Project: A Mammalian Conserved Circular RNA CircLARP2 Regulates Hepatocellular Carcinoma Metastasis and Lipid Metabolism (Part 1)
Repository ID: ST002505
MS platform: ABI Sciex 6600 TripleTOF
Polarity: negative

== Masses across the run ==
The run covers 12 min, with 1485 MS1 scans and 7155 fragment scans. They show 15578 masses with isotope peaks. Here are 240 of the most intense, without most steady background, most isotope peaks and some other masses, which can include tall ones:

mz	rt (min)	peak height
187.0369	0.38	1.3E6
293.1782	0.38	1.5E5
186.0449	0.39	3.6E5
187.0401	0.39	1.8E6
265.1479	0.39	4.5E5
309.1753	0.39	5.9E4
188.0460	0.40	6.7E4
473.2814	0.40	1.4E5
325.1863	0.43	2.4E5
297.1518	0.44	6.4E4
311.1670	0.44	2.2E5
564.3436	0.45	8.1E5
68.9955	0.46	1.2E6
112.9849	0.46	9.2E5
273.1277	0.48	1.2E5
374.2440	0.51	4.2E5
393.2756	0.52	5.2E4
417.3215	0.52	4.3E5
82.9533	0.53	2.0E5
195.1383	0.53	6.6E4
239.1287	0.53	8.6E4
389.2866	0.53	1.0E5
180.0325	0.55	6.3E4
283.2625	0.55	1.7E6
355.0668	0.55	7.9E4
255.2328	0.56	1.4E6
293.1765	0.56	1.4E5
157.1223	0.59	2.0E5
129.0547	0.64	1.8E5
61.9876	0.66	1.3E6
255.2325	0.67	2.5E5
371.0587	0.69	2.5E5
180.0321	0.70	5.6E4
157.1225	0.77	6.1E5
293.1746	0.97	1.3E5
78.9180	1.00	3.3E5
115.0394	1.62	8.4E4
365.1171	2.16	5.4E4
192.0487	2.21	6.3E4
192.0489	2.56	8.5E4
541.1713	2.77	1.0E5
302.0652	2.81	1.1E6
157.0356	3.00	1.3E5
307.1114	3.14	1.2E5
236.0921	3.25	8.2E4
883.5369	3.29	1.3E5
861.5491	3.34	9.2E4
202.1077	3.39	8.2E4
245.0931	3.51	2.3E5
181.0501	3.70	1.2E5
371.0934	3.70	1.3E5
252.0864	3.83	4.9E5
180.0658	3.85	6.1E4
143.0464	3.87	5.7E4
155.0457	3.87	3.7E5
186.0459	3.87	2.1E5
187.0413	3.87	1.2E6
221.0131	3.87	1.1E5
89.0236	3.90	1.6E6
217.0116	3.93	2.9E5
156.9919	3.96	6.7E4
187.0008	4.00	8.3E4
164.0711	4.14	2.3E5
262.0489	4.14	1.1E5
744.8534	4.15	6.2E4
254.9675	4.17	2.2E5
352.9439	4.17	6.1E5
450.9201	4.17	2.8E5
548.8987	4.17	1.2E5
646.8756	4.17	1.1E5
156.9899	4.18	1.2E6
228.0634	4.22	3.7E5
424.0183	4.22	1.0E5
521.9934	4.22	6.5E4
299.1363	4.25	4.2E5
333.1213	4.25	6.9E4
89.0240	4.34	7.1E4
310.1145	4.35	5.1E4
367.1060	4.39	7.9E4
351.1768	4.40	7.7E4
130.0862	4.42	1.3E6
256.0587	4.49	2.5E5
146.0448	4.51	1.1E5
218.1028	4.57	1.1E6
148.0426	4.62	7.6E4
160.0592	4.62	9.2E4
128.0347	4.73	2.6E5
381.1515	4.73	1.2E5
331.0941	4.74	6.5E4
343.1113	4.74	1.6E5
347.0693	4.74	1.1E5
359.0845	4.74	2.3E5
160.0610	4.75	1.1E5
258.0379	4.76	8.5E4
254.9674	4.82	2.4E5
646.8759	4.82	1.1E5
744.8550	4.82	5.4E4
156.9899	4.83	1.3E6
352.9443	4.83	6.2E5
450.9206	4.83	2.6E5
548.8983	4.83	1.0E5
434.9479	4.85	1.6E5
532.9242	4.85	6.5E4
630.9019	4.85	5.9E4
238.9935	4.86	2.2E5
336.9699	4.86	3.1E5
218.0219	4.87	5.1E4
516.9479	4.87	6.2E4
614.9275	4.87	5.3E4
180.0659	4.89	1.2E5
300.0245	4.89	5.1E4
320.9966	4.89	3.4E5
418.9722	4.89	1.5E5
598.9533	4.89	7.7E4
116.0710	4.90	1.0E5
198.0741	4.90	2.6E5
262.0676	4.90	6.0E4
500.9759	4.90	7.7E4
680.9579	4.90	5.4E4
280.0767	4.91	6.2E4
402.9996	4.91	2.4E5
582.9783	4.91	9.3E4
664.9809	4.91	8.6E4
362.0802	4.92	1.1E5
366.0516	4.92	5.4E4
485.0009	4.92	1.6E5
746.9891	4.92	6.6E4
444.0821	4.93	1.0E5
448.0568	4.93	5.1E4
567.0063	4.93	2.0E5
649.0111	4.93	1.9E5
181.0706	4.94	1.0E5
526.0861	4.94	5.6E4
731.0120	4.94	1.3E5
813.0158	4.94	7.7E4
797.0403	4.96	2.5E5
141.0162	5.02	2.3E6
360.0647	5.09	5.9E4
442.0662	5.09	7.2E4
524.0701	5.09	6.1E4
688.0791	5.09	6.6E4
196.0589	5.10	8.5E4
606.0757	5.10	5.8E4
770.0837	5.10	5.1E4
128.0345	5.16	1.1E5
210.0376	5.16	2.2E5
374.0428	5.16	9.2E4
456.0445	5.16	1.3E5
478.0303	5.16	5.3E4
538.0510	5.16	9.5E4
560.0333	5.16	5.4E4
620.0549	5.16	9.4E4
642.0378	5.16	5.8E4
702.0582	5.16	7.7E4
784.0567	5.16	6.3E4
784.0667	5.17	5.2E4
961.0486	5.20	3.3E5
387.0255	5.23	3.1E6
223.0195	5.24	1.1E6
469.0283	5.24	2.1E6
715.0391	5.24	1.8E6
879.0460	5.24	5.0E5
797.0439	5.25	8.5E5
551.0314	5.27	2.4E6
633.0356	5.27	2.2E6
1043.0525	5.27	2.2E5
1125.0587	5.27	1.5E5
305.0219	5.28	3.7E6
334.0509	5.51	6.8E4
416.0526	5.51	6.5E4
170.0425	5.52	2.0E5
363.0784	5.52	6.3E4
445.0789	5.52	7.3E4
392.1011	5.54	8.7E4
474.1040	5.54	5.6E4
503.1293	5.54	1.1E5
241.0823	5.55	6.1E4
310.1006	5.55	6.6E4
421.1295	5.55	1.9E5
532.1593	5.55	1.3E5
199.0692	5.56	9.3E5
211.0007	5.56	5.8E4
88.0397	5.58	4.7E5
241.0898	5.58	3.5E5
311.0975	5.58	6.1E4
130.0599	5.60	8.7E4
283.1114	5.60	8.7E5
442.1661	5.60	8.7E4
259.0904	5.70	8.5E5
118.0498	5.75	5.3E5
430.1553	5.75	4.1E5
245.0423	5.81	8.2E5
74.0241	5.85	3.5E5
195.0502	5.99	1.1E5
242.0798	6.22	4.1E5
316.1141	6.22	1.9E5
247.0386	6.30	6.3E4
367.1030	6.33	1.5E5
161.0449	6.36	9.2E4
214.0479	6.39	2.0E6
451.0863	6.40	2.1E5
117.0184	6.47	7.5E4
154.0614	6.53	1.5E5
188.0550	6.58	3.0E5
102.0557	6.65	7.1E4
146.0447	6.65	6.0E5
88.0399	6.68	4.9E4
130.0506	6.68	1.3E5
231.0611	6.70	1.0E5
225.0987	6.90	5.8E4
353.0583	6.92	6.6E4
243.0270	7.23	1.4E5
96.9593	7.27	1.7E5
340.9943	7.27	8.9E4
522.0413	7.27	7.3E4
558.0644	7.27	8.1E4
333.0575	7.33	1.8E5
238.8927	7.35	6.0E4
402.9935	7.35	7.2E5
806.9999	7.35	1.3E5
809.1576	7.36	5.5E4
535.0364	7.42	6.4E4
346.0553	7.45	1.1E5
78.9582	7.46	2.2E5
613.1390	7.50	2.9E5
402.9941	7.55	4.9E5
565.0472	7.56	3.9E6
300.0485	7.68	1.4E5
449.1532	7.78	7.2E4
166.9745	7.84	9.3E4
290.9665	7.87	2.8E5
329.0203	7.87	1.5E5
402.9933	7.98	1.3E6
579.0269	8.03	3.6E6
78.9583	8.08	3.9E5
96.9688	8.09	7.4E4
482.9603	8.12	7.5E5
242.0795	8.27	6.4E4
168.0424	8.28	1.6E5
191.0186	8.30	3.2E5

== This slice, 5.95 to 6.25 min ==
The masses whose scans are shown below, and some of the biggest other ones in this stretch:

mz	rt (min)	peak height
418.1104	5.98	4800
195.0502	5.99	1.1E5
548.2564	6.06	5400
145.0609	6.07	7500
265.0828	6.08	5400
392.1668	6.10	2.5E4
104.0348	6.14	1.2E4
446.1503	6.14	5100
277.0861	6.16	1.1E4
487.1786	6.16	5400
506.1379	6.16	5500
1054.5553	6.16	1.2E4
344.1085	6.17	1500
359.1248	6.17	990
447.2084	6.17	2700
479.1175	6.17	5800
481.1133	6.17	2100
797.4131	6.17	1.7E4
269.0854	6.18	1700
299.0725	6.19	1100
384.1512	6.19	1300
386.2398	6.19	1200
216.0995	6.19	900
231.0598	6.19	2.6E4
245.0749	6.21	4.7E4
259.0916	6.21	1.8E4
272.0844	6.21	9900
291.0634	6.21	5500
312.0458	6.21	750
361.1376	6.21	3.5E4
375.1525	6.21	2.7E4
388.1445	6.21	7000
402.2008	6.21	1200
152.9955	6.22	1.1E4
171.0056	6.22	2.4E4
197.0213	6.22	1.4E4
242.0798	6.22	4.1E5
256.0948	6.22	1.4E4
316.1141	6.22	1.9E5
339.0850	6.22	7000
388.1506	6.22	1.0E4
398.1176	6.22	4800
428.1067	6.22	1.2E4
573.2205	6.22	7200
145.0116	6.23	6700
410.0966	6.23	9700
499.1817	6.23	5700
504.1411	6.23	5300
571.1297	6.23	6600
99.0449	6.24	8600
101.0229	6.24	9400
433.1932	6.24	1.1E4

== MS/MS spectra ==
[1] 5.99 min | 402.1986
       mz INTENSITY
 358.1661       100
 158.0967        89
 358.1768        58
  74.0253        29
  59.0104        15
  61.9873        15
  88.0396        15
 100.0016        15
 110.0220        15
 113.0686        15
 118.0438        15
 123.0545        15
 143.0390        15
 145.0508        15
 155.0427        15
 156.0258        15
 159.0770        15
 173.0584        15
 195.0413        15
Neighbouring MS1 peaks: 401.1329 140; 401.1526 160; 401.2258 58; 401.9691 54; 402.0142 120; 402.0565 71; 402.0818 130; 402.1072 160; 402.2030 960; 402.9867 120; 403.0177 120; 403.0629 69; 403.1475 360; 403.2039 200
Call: Low-mass fragments fit 159.0770 C6H11N2O3-, 158.0967 C11H12N-, 88.0396 C3H6NO2-, 74.0253 C2H4NO2-. Commonly read as 74.0253 (glycinate), though other structures fit. Formula: undetermined. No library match.

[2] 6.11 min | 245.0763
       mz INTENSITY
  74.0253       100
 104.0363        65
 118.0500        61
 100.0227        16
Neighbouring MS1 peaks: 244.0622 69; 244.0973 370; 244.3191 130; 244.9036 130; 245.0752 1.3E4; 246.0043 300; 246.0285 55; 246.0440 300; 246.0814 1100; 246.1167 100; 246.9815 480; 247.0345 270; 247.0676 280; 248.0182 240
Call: Low-mass fragments fit 118.0500 C4H8NO3-, 74.0253 C2H4NO2-. Commonly read as 74.0253 (glycinate), though other structures fit. Formula: undetermined. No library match.

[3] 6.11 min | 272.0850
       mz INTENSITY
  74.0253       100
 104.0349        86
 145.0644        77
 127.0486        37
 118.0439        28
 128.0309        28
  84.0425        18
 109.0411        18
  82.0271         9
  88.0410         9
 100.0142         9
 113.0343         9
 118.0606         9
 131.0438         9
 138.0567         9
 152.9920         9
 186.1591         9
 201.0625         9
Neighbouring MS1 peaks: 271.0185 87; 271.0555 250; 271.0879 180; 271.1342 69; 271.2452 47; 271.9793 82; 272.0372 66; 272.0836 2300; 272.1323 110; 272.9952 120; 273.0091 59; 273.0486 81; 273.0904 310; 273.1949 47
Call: Low-mass fragments fit 104.0349 C3H6NO3-. Formula: undetermined. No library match.

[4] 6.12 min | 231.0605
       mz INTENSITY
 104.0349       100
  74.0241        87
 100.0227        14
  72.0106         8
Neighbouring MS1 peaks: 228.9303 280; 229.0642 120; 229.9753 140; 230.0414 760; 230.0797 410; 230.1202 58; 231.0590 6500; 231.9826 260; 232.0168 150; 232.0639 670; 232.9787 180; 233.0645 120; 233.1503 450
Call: Low-mass fragments fit 104.0349 C3H6NO3-, 74.0241 C2H4NO2-. Commonly read as 74.0241 (glycinate), though other structures fit. Tentative formulas, best first: C8H11N2O6-, score 0.24. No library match.

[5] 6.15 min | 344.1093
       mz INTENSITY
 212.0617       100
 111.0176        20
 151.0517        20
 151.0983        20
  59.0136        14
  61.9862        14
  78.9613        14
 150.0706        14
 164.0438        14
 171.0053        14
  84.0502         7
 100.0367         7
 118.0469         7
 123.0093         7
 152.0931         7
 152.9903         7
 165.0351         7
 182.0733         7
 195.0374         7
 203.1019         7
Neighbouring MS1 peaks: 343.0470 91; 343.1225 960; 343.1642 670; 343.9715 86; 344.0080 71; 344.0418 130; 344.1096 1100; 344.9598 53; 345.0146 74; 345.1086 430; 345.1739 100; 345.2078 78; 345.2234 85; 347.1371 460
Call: Best ion formula, uncertain: C13H18N3O8-. Some main peaks are unassigned, so the spectrum may be mixed.

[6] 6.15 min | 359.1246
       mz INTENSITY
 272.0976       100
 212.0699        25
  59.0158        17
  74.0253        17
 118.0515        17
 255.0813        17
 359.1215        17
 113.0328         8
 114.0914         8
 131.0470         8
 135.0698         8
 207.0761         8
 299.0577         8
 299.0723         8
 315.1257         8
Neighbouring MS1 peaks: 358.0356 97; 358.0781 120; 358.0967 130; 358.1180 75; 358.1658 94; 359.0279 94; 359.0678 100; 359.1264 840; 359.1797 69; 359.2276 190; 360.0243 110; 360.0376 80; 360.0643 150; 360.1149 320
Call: Low-mass fragments fit 118.0515 C4H8NO3-, 74.0253 C2H4NO2-. Commonly read as 74.0253 (glycinate), though other structures fit. Formula: undetermined. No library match.

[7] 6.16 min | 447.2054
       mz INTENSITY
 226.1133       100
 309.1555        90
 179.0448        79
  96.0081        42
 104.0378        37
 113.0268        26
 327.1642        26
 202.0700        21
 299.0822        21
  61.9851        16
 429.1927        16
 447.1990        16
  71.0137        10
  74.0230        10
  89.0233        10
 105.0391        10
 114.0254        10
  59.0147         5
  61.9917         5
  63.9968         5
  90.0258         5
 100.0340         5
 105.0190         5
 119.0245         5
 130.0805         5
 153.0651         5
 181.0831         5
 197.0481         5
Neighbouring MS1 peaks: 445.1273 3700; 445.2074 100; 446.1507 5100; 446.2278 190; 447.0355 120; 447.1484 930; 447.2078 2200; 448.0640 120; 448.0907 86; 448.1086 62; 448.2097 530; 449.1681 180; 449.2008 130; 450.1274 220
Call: Losses from the precursor: H2O to 429.1927. Low-mass fragments fit 105.0190 C3H5O4-, 89.0233 C3H5O3-, 71.0137 C3H3O2-, 59.0147 C2H3O2-. Tentative formulas, best first: C22H31N4O4S-, score 0.12. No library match.

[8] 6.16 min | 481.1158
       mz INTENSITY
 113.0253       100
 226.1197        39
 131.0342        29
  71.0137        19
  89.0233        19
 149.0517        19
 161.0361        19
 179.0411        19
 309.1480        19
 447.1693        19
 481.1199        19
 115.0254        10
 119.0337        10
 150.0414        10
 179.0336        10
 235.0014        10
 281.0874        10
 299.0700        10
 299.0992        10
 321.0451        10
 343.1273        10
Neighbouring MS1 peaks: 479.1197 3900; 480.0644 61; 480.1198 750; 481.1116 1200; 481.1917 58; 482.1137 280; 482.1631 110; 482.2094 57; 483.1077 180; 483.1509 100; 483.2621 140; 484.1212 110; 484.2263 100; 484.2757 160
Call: Low-mass fragments fit 89.0233 C3H5O3-, 71.0137 C3H3O2-. Commonly read as 89.0233 (lactate), though other structures fit. Formula: undetermined. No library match.

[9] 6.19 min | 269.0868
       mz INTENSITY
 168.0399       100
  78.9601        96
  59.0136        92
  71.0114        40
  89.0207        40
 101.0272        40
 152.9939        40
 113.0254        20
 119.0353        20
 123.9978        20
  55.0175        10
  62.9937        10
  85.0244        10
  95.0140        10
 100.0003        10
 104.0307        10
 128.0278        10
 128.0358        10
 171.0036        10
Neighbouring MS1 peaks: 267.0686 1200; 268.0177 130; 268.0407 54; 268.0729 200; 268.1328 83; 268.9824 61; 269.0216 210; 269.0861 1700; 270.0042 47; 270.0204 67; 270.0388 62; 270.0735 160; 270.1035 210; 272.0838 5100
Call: Composition C9H17O9-; not identified further. A better scan would help confirm this. Some main peaks are unassigned, so the spectrum may be mixed.

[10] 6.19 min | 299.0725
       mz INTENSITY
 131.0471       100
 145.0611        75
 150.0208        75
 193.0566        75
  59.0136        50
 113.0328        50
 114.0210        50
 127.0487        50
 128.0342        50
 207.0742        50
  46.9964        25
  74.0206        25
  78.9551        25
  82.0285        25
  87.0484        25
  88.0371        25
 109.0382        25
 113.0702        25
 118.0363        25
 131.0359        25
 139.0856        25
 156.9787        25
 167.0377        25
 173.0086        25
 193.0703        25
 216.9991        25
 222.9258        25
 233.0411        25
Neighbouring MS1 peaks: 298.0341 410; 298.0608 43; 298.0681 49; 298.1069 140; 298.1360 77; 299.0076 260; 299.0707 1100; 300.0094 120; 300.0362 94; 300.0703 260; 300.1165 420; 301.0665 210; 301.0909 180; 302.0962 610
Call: Low-mass fragments fit 59.0136 C2H3O2-. Formula: undetermined. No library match.

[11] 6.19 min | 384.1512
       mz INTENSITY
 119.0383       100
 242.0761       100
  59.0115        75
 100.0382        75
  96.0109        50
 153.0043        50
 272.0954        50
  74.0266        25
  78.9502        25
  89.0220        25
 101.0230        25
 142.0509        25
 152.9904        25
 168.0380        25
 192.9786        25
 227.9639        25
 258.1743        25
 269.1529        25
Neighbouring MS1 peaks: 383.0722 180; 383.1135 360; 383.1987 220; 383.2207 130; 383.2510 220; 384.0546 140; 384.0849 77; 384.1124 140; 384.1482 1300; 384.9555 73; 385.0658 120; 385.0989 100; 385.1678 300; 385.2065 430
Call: Best ion formula, uncertain: C14H26NO11-. Some main peaks are unassigned, so the spectrum may be mixed.

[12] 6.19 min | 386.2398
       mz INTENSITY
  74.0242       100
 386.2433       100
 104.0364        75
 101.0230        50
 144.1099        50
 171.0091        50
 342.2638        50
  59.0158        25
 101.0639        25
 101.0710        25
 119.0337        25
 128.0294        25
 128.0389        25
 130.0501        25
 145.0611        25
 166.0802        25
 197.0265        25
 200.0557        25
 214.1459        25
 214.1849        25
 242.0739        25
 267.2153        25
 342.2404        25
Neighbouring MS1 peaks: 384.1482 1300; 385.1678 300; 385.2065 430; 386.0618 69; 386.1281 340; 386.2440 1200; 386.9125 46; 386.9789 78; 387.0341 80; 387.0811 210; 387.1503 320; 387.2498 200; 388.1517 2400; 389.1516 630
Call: Low-mass fragments fit 145.0611 C5H9N2O3-, 130.0501 C5H8NO3-, 101.0710 C4H9N2O-, 74.0242 C2H4NO2-. Commonly read as 74.0242 (glycinate), though other structures fit. Formula: undetermined. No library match.

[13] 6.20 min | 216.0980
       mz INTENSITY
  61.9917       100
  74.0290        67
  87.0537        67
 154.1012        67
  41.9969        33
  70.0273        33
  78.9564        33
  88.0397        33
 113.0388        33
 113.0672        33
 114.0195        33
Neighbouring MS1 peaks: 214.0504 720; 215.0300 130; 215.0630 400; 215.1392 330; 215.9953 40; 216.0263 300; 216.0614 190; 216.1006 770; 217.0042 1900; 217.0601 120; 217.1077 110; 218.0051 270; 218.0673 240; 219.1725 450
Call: Composition C8H14N3O4-; not identified further. A better scan would help confirm this. Some main peaks are unassigned, so the spectrum may be mixed.

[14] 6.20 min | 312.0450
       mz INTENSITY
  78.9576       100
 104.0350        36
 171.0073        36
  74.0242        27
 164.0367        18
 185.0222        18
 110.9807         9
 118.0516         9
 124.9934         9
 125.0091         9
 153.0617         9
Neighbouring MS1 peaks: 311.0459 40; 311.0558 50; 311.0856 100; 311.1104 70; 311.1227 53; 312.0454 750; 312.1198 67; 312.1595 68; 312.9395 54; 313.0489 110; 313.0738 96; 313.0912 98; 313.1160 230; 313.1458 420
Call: Low-mass fragments fit 118.0516 C4H8NO3-, 104.0350 C3H6NO3-, 74.0242 C2H4NO2-. Commonly read as 74.0242 (glycinate), though other structures fit. Formula: undetermined. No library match.

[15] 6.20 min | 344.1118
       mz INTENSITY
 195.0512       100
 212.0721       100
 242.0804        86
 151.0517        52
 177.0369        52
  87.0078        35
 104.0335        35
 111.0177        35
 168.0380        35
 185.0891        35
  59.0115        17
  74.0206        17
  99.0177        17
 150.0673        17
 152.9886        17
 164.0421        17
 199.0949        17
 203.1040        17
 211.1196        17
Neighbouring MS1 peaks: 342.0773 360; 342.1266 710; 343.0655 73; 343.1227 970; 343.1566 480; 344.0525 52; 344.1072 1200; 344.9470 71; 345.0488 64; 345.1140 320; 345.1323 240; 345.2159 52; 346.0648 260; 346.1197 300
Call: Best ion formula, uncertain: C13H18N3O8-. A better scan would help confirm this. Confidence 0.53.
Fragment ions:
87.0078 C3H3O3-
150.0673 C7H8N3O-
151.0517 C7H7N2O2-
195.0512 C6H11O7-
199.0949 C8H13N3O3-•
203.1040 C8H15N2O4-
211.1196 C11H17NO3-•
242.0804 C11H14O6-•

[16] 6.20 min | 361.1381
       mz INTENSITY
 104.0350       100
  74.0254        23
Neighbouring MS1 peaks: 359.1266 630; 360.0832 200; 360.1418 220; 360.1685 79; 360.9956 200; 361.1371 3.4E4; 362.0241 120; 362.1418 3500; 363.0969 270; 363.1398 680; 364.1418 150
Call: Low-mass fragments fit 104.0350 C3H6NO3-, 74.0254 C2H4NO2-. Commonly read as 74.0254 (glycinate), though other structures fit. Formula: undetermined. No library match.

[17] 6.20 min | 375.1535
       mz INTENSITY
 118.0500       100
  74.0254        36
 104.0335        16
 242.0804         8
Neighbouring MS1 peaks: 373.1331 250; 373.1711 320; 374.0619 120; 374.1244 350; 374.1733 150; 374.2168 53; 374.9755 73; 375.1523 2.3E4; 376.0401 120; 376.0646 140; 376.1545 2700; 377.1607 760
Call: Low-mass fragments fit 118.0500 C4H8NO3-, 74.0254 C2H4NO2-. Commonly read as 74.0254 (glycinate), though other structures fit. Formula: undetermined. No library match.

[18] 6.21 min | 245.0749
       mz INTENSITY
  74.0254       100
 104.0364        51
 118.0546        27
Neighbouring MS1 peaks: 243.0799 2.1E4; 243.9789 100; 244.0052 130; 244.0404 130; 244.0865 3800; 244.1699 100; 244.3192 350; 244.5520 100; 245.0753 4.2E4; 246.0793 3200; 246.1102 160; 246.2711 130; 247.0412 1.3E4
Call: Best ion formula, uncertain: C7H12F3N2O4-. Another ion of the same compound would help confirm this. Confidence 0.83.
Fragment ions:
74.0254 C2H4NO2-

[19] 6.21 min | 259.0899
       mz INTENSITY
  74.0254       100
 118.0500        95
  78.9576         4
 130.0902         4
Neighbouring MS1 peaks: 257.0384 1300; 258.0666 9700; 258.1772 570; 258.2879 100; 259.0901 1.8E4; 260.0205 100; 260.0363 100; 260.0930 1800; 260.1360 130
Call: Low-mass fragments fit 118.0500 C4H8NO3-, 74.0254 C2H4NO2-. Commonly read as 74.0254 (glycinate), though other structures fit. Formula: undetermined. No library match.

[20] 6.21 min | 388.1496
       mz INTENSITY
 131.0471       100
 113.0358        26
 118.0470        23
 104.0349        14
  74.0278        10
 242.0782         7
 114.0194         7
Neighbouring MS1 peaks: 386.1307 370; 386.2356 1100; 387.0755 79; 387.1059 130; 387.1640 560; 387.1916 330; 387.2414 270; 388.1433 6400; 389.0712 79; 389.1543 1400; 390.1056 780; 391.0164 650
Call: Low-mass fragments fit 114.0194 C4H4NO3-, 104.0349 C3H6NO3-. Formula: undetermined. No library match.

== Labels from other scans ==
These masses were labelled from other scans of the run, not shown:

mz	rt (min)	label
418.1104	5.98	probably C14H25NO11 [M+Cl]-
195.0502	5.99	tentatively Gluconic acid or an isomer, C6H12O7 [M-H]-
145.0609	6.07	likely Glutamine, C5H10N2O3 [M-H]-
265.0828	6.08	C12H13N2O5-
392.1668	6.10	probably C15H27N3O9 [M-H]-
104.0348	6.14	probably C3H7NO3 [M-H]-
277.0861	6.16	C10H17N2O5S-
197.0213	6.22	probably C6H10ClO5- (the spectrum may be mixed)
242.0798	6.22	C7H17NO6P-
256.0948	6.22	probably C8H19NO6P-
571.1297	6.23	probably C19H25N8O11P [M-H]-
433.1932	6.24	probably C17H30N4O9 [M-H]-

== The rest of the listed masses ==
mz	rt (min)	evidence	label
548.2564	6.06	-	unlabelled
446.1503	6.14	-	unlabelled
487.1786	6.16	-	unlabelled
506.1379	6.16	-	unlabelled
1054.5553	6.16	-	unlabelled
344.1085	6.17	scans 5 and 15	tentatively C13H18N3O8- (the spectrum may be mixed)
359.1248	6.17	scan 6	unlabelled
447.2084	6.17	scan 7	unlabelled
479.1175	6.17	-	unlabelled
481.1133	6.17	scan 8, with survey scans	probably an isotope peak of 479.1175
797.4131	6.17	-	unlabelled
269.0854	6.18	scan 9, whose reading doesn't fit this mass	unlabelled
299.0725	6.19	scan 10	unlabelled
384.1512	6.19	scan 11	tentatively C14H26NO11- (the spectrum may be mixed)
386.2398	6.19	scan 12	unlabelled
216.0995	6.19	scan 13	probably C8H14N3O4- (the spectrum may be mixed)
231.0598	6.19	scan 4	unlabelled
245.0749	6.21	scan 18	tentatively C7H12F3N2O4-
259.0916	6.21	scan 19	unlabelled
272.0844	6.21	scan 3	unlabelled
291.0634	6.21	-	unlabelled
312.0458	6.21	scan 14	unlabelled
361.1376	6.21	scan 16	unlabelled
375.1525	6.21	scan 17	unlabelled
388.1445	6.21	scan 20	unlabelled
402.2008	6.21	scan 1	unlabelled
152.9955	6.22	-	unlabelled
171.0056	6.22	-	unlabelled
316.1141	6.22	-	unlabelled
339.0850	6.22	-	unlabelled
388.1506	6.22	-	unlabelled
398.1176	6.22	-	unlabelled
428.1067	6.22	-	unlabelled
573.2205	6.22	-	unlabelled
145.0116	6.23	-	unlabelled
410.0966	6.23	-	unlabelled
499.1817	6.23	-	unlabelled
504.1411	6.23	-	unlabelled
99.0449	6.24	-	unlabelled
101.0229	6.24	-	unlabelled